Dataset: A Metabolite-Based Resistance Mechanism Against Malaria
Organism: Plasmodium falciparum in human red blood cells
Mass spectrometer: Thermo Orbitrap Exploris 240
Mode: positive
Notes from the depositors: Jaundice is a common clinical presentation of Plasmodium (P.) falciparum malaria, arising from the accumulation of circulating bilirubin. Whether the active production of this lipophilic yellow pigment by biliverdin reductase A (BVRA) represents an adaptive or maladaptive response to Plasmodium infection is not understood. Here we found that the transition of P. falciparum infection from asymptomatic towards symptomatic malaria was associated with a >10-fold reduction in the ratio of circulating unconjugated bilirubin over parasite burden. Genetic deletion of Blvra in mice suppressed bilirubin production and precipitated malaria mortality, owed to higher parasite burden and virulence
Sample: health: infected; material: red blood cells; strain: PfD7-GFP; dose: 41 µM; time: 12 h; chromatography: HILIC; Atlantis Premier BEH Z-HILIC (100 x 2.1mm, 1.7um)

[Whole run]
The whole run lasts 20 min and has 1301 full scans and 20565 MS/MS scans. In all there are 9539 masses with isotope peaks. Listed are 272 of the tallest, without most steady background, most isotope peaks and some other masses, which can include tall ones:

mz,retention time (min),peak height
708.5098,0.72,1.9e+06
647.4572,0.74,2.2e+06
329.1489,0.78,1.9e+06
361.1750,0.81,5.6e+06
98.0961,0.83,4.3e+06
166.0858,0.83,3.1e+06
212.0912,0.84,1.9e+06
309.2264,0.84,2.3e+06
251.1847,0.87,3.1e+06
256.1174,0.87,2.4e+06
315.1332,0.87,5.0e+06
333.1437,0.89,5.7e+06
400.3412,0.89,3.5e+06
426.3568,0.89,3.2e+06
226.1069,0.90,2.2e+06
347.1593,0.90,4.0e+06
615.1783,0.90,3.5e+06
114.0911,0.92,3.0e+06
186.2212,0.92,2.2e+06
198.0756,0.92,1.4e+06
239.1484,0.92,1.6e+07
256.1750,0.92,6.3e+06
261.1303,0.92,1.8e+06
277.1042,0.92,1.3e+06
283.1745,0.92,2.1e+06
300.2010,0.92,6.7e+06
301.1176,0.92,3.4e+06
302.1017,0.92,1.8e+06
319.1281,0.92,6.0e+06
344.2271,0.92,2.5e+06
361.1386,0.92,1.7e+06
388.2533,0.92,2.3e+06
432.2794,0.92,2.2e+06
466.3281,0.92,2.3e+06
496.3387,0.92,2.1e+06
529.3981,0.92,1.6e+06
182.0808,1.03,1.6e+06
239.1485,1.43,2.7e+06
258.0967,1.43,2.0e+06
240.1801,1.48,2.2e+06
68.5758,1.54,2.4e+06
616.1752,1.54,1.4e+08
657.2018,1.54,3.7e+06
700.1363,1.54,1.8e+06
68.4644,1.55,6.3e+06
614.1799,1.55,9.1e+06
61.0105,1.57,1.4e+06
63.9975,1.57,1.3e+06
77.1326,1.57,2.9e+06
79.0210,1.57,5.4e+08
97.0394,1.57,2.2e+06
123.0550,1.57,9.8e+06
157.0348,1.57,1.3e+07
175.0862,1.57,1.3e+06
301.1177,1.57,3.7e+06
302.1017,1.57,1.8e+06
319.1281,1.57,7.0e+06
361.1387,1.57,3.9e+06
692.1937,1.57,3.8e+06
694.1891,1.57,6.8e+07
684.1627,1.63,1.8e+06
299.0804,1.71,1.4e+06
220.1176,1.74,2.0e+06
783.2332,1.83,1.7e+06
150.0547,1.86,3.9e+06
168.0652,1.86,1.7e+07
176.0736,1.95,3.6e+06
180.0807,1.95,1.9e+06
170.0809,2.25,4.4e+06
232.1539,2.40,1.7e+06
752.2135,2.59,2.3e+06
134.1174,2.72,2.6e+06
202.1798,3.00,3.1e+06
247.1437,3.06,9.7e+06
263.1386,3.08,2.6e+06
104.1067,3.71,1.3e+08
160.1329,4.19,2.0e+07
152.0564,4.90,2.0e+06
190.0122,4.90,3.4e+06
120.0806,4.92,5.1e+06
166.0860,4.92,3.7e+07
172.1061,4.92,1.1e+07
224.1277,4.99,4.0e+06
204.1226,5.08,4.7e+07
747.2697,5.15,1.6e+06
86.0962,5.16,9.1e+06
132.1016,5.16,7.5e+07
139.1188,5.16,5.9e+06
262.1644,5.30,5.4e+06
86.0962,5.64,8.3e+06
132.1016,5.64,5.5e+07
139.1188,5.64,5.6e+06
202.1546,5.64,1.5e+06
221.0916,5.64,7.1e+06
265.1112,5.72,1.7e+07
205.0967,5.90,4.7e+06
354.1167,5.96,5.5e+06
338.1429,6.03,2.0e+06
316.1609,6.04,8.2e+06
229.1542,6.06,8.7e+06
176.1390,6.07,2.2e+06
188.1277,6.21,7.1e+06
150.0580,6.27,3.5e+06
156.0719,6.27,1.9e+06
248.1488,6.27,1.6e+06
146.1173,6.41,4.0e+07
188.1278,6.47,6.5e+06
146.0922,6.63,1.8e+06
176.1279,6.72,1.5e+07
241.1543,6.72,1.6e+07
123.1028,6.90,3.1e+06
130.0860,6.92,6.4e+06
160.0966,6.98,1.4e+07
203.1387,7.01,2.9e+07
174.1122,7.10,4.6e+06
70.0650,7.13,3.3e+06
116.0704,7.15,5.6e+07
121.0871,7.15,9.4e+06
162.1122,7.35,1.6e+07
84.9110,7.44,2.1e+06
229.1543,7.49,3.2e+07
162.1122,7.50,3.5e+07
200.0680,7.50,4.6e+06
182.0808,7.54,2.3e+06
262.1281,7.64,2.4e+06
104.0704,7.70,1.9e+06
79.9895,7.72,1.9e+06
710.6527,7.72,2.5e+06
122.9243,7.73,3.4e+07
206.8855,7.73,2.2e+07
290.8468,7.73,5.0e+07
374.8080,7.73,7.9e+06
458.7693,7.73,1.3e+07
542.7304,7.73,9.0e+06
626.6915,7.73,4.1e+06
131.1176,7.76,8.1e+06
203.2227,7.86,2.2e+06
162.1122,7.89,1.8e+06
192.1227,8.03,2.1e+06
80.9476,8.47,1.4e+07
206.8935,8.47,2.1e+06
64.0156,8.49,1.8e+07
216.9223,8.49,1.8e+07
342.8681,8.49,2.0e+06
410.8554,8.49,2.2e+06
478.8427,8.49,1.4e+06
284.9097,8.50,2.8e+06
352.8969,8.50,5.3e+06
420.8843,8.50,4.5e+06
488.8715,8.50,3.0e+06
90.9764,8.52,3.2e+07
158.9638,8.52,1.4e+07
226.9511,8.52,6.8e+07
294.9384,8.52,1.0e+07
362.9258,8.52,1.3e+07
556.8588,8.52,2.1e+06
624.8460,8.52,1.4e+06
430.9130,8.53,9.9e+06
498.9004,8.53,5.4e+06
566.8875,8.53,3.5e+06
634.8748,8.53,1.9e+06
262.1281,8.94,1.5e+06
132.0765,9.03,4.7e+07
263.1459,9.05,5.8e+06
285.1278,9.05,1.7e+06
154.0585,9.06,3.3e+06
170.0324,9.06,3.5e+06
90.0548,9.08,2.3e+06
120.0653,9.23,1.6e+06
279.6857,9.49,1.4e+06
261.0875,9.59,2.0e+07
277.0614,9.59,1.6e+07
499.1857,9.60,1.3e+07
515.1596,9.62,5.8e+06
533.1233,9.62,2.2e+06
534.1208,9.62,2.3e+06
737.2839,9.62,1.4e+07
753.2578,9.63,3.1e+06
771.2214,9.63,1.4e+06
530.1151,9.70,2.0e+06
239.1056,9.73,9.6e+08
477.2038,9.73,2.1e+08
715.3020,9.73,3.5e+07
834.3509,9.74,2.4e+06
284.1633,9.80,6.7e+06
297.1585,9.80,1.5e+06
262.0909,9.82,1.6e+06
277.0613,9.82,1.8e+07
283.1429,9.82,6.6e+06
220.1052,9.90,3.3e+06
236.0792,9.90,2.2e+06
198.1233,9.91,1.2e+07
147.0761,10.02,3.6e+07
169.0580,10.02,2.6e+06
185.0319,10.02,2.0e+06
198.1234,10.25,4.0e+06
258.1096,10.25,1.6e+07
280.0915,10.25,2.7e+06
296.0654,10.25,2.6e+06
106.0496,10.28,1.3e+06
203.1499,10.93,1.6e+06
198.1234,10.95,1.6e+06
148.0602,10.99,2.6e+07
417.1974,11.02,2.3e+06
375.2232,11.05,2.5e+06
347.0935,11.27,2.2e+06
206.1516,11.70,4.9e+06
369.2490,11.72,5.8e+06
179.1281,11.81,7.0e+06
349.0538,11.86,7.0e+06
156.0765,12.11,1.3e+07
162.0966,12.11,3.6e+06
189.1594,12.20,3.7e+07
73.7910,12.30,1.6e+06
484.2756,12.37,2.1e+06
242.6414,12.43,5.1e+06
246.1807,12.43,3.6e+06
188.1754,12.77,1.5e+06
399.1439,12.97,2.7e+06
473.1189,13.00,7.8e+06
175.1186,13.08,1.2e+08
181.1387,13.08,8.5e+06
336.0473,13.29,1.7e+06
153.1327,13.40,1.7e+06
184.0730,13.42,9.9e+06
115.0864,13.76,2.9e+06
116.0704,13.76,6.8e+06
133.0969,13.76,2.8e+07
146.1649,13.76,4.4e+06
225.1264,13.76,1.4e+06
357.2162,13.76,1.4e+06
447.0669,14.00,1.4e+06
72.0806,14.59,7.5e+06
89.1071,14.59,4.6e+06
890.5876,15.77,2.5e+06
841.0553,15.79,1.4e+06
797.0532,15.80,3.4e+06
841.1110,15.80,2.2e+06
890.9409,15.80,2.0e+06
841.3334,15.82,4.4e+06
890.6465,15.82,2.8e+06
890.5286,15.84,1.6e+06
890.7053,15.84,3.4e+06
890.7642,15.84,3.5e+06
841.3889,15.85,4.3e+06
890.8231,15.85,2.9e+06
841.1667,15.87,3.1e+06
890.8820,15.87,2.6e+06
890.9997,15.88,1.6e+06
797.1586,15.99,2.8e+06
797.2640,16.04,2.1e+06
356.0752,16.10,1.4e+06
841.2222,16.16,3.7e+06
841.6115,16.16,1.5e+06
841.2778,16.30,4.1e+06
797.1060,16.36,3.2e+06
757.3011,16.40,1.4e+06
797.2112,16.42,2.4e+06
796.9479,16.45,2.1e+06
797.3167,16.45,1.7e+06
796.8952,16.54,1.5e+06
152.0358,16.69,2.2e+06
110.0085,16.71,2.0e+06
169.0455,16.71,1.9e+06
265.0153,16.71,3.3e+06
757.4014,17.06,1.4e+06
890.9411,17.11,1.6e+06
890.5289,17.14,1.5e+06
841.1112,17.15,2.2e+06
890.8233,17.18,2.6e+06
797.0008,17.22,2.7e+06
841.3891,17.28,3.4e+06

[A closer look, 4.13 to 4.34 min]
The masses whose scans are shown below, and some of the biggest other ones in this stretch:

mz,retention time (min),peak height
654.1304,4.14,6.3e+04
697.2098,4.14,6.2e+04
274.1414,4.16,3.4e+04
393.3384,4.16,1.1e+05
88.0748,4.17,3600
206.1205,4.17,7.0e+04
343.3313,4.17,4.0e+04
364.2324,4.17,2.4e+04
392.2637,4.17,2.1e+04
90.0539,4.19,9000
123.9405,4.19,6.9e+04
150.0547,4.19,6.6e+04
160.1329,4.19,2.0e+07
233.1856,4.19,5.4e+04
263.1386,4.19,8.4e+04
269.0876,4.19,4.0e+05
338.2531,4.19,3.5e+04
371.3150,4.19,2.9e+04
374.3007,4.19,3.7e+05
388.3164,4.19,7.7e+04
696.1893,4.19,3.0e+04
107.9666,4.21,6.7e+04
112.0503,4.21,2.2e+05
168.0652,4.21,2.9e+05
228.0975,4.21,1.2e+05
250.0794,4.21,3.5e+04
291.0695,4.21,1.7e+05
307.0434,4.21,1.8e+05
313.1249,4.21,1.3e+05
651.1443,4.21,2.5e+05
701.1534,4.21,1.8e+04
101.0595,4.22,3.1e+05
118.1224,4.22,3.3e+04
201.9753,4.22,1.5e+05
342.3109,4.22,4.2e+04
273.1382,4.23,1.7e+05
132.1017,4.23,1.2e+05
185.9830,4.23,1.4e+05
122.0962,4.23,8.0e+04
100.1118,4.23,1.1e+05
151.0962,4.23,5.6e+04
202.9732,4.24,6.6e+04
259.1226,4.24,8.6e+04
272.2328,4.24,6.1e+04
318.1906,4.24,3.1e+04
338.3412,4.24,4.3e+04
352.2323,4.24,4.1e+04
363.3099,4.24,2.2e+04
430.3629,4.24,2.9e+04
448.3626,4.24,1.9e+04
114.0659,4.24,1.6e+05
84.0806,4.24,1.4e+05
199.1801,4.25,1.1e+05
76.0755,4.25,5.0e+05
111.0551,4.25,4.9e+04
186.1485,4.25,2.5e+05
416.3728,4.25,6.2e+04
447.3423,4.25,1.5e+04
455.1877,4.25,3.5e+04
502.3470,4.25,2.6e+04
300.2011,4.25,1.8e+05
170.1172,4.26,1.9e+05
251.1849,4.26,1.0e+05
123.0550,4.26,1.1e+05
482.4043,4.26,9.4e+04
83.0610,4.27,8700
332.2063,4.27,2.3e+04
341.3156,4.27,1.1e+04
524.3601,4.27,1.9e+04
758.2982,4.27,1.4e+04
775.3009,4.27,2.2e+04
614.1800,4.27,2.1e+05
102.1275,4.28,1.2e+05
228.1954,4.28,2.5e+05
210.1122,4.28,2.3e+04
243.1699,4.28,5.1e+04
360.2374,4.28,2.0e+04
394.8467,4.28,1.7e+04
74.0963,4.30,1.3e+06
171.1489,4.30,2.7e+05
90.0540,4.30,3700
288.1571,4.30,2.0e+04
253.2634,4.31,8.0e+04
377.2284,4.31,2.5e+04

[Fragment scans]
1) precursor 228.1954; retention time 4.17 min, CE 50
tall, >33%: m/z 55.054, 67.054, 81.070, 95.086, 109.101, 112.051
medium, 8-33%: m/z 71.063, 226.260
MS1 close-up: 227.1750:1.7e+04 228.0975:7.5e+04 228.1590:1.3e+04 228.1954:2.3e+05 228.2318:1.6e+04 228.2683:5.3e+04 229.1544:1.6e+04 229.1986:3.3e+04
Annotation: Ion formula C13H26NO2+; adduct and structure open. (p = 1.00).
Peak assignments: m/z 55.054 C4H7+ | m/z 67.054 C5H7+ | m/z 81.070 C6H9+ | m/z 95.086 C7H11+ | m/z 109.101 C8H13+

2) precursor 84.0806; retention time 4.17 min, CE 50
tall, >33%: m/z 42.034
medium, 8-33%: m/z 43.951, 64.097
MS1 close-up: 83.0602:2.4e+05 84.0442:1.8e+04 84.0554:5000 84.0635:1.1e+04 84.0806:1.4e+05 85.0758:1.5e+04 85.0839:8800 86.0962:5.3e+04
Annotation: Ion formula C5H10N+; adduct and structure open. Possibly formed in the source. (p = 1.00).
Peak assignments: m/z 42.034 C2H4N+ (loss of C3H6)

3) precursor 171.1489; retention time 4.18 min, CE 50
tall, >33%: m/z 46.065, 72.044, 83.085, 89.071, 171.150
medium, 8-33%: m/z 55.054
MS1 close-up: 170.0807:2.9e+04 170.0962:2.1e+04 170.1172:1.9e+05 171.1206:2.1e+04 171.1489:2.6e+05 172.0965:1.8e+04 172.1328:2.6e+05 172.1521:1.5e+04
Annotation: C9H18N2O, seen as [M+H]+; assigned to 3-Cyclohexyl-1,1-dimethylurea, CN(C)C(=O)NC1CCCCC1. (p = 0.92). Class: Organic carbonic acids and derivatives.
Candidates for C9H18N2O [M+H]+, with the chance of each: 3-Cyclohexyl-1,1-dimethylurea, CN(C)C(=O)NC1CCCCC1 (0.92) | something else (0.08)
Peak assignments: m/z 46.065 C2H8N+ | m/z 55.054 C4H7+ | m/z 72.044 C3H6NO+ (loss of C6H13N) | m/z 83.085 C6H11+ from *C1CCCCC1 | m/z 89.071 C3H9N2O+ (loss of C6H10) | m/z 171.150 C9H19N2O+ (precursor)

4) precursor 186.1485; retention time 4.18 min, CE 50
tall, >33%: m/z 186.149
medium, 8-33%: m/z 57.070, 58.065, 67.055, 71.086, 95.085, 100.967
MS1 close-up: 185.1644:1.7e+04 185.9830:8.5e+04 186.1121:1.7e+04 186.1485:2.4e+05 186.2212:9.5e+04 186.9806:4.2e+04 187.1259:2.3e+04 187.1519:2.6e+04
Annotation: Ion formula C10H20NO2+; adduct and structure open. (p = 1.00).
Peak assignments: m/z 57.070 C4H9+ | m/z 58.065 C3H8N+ | m/z 67.055 C5H7+ | m/z 71.086 C5H11+ | m/z 95.085 C7H11+ (loss of C3H9NO2) | m/z 186.149 C10H20NO2+ (precursor)

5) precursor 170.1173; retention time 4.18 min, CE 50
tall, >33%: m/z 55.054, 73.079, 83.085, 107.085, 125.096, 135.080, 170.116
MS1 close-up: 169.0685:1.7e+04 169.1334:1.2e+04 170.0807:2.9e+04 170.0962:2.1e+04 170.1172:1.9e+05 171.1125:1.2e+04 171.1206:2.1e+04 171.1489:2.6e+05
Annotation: Ion formula C9H16NO2+; adduct and structure open. (p = 0.99).
Peak assignments: m/z 55.054 C4H7+ | m/z 83.085 C6H11+ (loss of C3H5NO2) | m/z 107.085 C8H11+ (loss of CH5NO2) | m/z 125.096 C8H13O+ (loss of CH3NO) | m/z 135.080 C9H11O+ (loss of H2O + NH3) | m/z 170.116 C9H16NO2+ (precursor)

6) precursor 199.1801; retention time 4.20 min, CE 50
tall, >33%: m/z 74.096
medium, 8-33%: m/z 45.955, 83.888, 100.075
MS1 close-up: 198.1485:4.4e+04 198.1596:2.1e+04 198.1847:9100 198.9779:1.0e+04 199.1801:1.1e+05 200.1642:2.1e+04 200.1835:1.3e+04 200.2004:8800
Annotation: Ion formula C11H23N2O+; adduct and structure open. (p = 0.94). Class: Organic carbonic acids and derivatives.
Candidates for C11H22N2O [M+H]+, with the chance of each: 3-cyclohexyl-1,1-diethylurea, CCN(CC)C(=O)NC1CCCCC1 (0.37) | something else (0.63)
Peak assignments: m/z 74.096 C4H12N+ | m/z 100.075 C5H10NO+ (loss of C6H13N)

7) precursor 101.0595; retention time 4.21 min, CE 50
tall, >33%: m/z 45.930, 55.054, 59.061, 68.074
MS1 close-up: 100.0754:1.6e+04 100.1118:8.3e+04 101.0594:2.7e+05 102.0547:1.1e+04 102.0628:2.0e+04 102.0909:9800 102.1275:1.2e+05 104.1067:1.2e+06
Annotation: Likely formula C5H8O2 ([M+H]+, ion C5H9O2+). Some main peaks are unassigned, so the spectrum may be mixed.

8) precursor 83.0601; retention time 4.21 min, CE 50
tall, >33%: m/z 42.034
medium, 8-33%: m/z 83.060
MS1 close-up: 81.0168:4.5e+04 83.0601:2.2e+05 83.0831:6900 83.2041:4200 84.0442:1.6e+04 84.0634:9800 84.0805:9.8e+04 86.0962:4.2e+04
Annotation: Ion formula C4H7N2+; adduct and structure open. A better scan would help confirm this. (p = 0.98).
Peak assignments: m/z 42.034 C2H4N+ (loss of C2H3N) | m/z 83.060 C4H7N2+ (precursor)

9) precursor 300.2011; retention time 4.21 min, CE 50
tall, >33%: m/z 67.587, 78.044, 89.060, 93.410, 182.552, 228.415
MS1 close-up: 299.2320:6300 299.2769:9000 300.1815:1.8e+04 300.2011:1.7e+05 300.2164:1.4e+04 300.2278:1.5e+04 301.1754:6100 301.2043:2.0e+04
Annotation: Ion formula probably C12H30NO7+. A better scan would help confirm this. Some main peaks are unassigned, so the spectrum may be mixed.

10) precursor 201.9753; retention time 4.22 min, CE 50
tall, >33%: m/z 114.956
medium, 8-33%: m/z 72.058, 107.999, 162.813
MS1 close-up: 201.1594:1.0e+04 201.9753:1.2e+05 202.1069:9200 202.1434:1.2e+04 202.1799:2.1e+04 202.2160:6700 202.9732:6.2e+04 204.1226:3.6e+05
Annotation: Reads as inorganic or metal-containing ion. (p = 0.65)

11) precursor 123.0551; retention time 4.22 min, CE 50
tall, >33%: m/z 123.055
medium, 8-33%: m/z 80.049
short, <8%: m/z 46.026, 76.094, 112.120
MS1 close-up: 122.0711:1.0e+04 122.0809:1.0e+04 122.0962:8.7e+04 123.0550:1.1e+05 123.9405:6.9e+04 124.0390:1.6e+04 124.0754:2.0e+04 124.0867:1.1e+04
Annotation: Likely formula C6H6N2O ([M+H]+, ion C6H7N2O+). (p = 0.84).
Candidates for C6H6N2O [M+H]+, with the chance of each: Nicotinamide, NC(=O)c1cccnc1 (0.43) | Isonicotinamide, NC(=O)c1ccncc1 (0.09) | 4H-pyrrolo[1,2-e][1,2,5]oxadiazine, C1=NOc2cccn2C1 (0.06) | something else (0.42)
Peak assignments: m/z 80.049 C5H6N+ (loss of HNCO) | m/z 123.055 C6H7N2O+ (precursor)

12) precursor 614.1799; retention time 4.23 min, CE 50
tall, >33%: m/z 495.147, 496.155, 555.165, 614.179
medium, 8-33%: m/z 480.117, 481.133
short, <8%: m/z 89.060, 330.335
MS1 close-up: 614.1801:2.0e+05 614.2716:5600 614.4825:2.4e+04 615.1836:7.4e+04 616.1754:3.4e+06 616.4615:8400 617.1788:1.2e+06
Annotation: Low-mass fragments fit 89.060 C4H9O2+. Formula: undetermined. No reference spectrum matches.

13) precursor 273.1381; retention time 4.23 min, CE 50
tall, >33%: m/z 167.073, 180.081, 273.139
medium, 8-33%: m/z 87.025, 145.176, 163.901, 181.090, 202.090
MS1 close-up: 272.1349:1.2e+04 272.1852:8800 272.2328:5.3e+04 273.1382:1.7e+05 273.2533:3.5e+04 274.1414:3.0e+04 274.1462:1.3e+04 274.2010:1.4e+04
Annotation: Ion formula C19H17N2+; adduct and structure open. A better scan would help confirm this. (p = 0.97).
Candidates for C19H16N2 [M+H]+, with the chance of each: 9-(2-pyridin-2-ylethyl)carbazole, c1ccc(CCn2c3ccccc3c3ccccc32)nc1 (0.07) | 9-(2-pyridin-4-ylethyl)carbazole, c1ccc2c(c1)c1ccccc1n2CCc1ccncc1 (0.05) | something else (0.88)
Peak assignments: m/z 167.073 C12H9N+• | m/z 180.081 C13H10N+ (loss of C6H7N) | m/z 273.139 C19H17N2+ (precursor)

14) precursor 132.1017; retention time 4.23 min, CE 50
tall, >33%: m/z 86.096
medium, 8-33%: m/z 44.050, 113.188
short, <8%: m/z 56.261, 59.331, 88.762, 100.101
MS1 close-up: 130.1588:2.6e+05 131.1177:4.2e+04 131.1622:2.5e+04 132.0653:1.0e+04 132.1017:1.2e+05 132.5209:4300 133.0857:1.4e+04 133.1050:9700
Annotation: Likely formula C6H13NO2 ([M+H]+, ion C6H14NO2+). (p = 0.84). Class: Carboxylic acids and derivatives.
Peak assignments: m/z 44.050 C2H6N+ (loss of C4H8O2) | m/z 86.096 C5H12N+ (loss of CH2O2)

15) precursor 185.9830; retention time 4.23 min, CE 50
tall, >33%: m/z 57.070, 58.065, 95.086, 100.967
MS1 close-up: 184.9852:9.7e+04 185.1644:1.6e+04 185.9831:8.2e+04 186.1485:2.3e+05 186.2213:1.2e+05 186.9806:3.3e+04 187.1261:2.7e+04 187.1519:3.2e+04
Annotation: Reads as inorganic or metal-containing ion. A better scan would help confirm this. (p = 0.78) The spectrum may be mixed.

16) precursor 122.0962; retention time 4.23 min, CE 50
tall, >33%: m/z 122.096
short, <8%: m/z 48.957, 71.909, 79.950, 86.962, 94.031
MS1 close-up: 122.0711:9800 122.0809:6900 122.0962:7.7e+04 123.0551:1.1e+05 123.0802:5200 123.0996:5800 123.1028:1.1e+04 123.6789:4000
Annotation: Ion formula probably C8H12N+.

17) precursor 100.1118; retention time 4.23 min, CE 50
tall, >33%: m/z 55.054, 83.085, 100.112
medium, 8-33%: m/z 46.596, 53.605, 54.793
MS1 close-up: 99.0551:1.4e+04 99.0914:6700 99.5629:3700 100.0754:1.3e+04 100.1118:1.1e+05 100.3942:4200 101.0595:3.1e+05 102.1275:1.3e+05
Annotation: Ion formula C6H14N+; adduct and structure open. (p = 1.00).
Peak assignments: m/z 55.054 C4H7+ (loss of C2H7N) | m/z 83.085 C6H11+ (loss of NH3) | m/z 100.112 C6H14N+ (precursor)

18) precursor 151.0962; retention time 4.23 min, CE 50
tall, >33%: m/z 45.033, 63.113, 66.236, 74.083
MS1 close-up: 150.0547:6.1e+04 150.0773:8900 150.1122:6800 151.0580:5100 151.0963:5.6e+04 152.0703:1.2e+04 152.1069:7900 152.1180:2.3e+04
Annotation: Ion formula C6H15O4+; adduct and structure open. A better scan would help confirm this.

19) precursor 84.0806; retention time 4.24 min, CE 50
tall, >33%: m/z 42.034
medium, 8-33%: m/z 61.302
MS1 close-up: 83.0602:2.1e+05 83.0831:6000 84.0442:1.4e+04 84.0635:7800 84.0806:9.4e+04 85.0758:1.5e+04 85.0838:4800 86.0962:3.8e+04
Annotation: Ion formula C5H10N+; adduct and structure open. A better scan would help confirm this. (p = 0.97).
Peak assignments: m/z 42.034 C2H4N+ (loss of C3H6)

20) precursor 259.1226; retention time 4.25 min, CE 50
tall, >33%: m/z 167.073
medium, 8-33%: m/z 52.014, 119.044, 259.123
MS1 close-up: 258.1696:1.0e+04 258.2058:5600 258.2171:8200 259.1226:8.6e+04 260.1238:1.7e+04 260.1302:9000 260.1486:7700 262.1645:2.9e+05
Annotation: Ion formula probably C18H15N2+. (p = 0.80).
Candidates for C18H14N2 [M+H]+, with the chance of each: 2-(9H-carbazol-4-yl)aniline, Nc1ccccc1-c1cccc2[nH]c3ccccc3c12 (0.07) | 4-carbazol-9-ylaniline, Nc1ccc(-n2c3ccccc3c3ccccc32)cc1 (0.03) | something else (0.90)
Peak assignments: m/z 167.073 C12H9N+• | m/z 259.123 C18H15N2+ (precursor)

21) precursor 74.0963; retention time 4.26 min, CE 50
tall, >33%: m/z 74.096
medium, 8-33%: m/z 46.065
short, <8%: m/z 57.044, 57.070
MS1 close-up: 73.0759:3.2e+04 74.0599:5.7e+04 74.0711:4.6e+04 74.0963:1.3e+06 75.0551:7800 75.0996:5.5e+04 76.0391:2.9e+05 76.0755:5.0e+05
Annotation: Ion formula C4H12N+; adduct and structure open. (p = 1.00). Class: Organonitrogen compounds. Possibly formed in the source.
Peak assignments: m/z 46.065 C2H8N+ (loss of C2H4) | m/z 57.070 C4H9+ (loss of NH3) | m/z 74.096 C4H12N+ (precursor)

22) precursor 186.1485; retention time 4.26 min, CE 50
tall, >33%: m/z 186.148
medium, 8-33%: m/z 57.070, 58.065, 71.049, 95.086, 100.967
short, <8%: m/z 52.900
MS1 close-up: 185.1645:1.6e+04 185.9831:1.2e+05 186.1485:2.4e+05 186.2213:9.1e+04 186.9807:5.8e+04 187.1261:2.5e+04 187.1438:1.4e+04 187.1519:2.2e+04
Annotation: Ion formula C10H20NO2+; adduct and structure open. (p = 1.00).
Peak assignments: m/z 57.070 C4H9+ | m/z 58.065 C3H8N+ | m/z 71.049 C4H7O+ | m/z 95.086 C7H11+ (loss of C3H9NO2) | m/z 186.148 C10H20NO2+ (precursor)

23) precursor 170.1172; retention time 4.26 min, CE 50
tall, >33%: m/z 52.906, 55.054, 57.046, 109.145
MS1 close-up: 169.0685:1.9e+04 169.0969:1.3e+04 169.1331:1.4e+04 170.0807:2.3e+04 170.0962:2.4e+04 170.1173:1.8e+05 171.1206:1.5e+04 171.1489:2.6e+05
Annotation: Ion formula C9H16NO2+; adduct and structure open. Some main peaks are unassigned, so the spectrum may be mixed.

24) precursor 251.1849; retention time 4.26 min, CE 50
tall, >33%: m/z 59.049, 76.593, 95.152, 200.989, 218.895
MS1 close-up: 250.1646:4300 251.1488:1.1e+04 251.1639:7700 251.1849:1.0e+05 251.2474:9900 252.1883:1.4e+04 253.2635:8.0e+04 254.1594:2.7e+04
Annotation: Ion formula probably C12H27O5+. Some main peaks are unassigned, so the spectrum may be mixed.

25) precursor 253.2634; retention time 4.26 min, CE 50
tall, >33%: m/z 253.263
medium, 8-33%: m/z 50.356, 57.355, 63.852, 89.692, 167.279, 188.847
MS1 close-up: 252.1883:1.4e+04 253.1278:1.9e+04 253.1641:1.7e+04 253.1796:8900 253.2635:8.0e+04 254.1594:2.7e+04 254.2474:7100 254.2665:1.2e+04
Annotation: Ion formula probably C16H33N2+. A better scan would help confirm this.

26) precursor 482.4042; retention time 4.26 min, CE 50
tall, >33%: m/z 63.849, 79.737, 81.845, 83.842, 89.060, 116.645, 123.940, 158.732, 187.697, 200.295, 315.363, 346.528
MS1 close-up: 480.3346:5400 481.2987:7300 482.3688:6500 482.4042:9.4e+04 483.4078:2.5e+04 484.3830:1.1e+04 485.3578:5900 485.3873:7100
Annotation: Ion formula probably C25H56NO7+. A better scan would help confirm this. Some main peaks are unassigned, so the spectrum may be mixed.

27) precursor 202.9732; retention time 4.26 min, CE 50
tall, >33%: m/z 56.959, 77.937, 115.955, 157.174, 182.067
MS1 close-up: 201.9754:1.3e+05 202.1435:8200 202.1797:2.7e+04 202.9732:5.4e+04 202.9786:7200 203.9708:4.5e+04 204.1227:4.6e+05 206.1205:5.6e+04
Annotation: Reads as inorganic or metal-containing ion. (p = 0.65)

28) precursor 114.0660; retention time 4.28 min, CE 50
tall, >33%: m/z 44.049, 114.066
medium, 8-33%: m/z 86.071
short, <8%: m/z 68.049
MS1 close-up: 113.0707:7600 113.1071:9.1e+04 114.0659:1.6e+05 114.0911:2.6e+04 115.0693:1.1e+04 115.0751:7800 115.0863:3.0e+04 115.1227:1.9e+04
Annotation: Likely Creatinine, CN1CC(=O)NC1=N (C4H7N3O, [M+H]+). (p = 0.84). Class: Carboxylic acids and derivatives.
Candidates for C4H7N3O [M+H]+, with the chance of each: Creatinine, CN1CC(=O)NC1=N (0.84) | something else (0.16)
Peak assignments: m/z 44.049 C2H6N+ (loss of C2H2N2O) | m/z 86.071 C3H8N3+ (loss of CO) | m/z 114.066 C4H8N3O+ (precursor)

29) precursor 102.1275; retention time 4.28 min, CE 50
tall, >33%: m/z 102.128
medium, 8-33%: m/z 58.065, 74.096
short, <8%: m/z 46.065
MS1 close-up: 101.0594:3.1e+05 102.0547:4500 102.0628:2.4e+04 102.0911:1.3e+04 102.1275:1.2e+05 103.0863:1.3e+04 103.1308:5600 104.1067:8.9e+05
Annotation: [M+H]+ of C6H15N; a weak lead is Triethylamine, CCN(CC)CC or something close to it. (p = 0.51). Class: Organonitrogen compounds.
Candidates for C6H15N [M+H]+, with the chance of each: Triethylamine, CCN(CC)CC (0.48) | something else (0.52)
Peak assignments: m/z 46.065 C2H8N+ (loss of C4H8) | m/z 58.065 C3H8N+ (loss of C3H8) | m/z 74.096 C4H12N+ (loss of C2H4) | m/z 102.128 C6H16N+ (precursor)

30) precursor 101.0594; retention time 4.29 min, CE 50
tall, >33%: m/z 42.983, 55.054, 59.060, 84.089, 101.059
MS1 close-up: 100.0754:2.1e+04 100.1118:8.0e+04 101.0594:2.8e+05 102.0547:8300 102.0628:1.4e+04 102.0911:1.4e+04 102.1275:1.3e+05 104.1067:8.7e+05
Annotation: Likely formula C5H8O2 ([M+H]+, ion C5H9O2+).

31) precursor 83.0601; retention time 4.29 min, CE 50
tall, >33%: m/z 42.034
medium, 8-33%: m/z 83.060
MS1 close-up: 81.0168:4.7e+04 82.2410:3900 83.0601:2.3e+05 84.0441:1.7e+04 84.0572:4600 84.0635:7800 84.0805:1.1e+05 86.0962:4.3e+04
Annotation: Ion formula C4H7N2+; adduct and structure open. A better scan would help confirm this. (p = 0.97).
Peak assignments: m/z 42.034 C2H4N+ (loss of C2H3N) | m/z 83.060 C4H7N2+ (precursor)

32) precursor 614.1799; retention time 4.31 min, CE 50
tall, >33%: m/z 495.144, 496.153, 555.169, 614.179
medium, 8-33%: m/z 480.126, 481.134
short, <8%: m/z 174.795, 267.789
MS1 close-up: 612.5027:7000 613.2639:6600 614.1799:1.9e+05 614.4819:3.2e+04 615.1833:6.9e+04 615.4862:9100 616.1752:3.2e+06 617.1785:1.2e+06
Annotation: Formula: undetermined. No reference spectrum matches.

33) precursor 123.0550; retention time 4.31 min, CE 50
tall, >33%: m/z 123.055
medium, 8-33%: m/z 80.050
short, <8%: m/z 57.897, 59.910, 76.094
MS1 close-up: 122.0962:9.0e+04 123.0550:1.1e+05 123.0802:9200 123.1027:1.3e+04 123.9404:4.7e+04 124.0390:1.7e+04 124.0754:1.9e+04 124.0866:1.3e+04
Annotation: Likely formula C6H6N2O ([M+H]+, ion C6H7N2O+).

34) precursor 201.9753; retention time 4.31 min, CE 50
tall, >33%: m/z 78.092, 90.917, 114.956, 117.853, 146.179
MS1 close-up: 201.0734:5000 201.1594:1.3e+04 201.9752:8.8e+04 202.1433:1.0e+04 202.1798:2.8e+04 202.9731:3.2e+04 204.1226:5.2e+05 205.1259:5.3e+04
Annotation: Reads as inorganic or metal-containing ion. (p = 0.65)

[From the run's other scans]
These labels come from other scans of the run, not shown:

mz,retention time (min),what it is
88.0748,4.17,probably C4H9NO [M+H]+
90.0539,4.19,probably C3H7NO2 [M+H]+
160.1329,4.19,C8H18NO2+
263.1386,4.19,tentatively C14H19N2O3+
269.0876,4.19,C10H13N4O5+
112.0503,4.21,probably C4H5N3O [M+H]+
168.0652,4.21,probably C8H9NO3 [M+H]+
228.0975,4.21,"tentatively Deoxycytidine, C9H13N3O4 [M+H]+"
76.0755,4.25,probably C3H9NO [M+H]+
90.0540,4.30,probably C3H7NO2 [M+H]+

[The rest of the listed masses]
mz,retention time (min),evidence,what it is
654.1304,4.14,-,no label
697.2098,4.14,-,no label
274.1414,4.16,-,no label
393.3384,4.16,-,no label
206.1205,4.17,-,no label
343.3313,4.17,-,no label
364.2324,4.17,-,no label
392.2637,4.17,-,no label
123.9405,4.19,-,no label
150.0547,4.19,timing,probably [M+H-H2O]+ of the molecule that gives 168.0652 (C8H9NO3)
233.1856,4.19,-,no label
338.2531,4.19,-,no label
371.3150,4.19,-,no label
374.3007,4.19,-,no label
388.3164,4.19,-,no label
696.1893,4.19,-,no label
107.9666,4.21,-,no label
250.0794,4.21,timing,probably [M+Na]+ of the molecule that gives 228.0975 (tentatively Deoxycytidine)
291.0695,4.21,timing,probably [M+Na]+ of the molecule that gives 269.0876 (C10H12N4O5)
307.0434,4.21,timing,probably [M+K]+ of the molecule that gives 269.0876 (C10H12N4O5)
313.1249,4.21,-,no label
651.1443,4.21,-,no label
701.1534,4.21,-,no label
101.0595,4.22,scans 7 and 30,probably C5H8O2 [M+H]+ (the spectrum may be mixed)
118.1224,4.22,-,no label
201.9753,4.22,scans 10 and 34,probably an inorganic or metal-containing ion
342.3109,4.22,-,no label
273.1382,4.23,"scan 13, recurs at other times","probably C19H17N2+ (perhaps background, or a peak's tail)"
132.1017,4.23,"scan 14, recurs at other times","probably C6H13NO2 [M+H]+ (perhaps background, or a peak's tail)"
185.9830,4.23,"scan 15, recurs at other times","probably an inorganic or metal-containing ion (perhaps background, or a peak's tail)"
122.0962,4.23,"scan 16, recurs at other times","tentatively C8H12N+ (perhaps background, or a peak's tail)"
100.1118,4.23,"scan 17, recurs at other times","C6H14N+ (perhaps background, or a peak's tail)"
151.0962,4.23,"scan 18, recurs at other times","probably C6H15O4+ (perhaps background, or a peak's tail)"
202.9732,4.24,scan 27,probably an inorganic or metal-containing ion
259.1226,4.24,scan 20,tentatively C18H15N2+
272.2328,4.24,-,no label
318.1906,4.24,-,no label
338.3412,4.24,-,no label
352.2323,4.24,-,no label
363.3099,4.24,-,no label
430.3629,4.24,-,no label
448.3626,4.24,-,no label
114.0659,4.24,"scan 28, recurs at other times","likely Creatinine, C4H7N3O [M+H]+ (perhaps background, or a peak's tail)"
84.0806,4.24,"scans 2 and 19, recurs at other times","C5H10N+ (perhaps background, or a peak's tail)"
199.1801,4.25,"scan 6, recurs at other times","C11H23N2O+ (perhaps background, or a peak's tail)"
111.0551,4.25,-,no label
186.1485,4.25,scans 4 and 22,C10H20NO2+
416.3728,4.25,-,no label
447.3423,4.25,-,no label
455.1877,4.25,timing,probably [2M+H]+ of the molecule that gives 228.0975 (tentatively Deoxycytidine)
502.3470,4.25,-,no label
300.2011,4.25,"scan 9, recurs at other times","tentatively C12H30NO7+ (the spectrum may be mixed) (perhaps background, or a peak's tail)"
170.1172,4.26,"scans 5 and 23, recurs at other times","C9H16NO2+ (perhaps background, or a peak's tail)"
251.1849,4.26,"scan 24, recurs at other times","tentatively C12H27O5+ (the spectrum may be mixed) (perhaps background, or a peak's tail)"
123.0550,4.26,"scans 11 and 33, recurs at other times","probably C6H6N2O [M+H]+ (perhaps background, or a peak's tail)"
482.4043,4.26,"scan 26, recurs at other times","tentatively C25H56NO7+ (the spectrum may be mixed) (perhaps background, or a peak's tail)"
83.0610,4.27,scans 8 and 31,probably C4H7N2+
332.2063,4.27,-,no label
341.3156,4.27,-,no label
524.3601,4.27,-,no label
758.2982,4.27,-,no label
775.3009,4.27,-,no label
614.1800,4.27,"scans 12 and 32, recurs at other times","no label (perhaps background, or a peak's tail)"
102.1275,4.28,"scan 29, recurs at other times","tentatively Triethylamine or an isomer, C6H15N [M+H]+, usually a lab contaminant (perhaps background, or a peak's tail)"
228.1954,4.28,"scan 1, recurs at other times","C13H26NO2+ (perhaps background, or a peak's tail)"
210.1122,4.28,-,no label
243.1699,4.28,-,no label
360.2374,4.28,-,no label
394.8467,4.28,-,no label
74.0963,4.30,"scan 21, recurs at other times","C4H12N+ (perhaps background, or a peak's tail)"
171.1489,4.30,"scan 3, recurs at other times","3-Cyclohexyl-1,1-dimethylurea, C9H18N2O [M+H]+ (perhaps background, or a peak's tail)"
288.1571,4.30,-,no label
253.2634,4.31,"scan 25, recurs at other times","tentatively C16H33N2+ (perhaps background, or a peak's tail)"
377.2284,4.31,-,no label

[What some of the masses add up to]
- At 4.19 min, 3 masses probably come from one molecule, C10H12N4O5: 269.0876 [M+H]+, 291.0695 [M+Na]+ and 307.0434 [M+K]+.
- At 4.21 min, 3 masses probably come from one molecule, tentatively Deoxycytidine (C9H13N3O4): 228.0975 [M+H]+, 250.0794 [M+Na]+ and 455.1877 [2M+H]+.
- At 4.21 min, 2 masses probably come from one molecule, C8H9NO3: 168.0652 [M+H]+ and 150.0547 [M+H-H2O]+.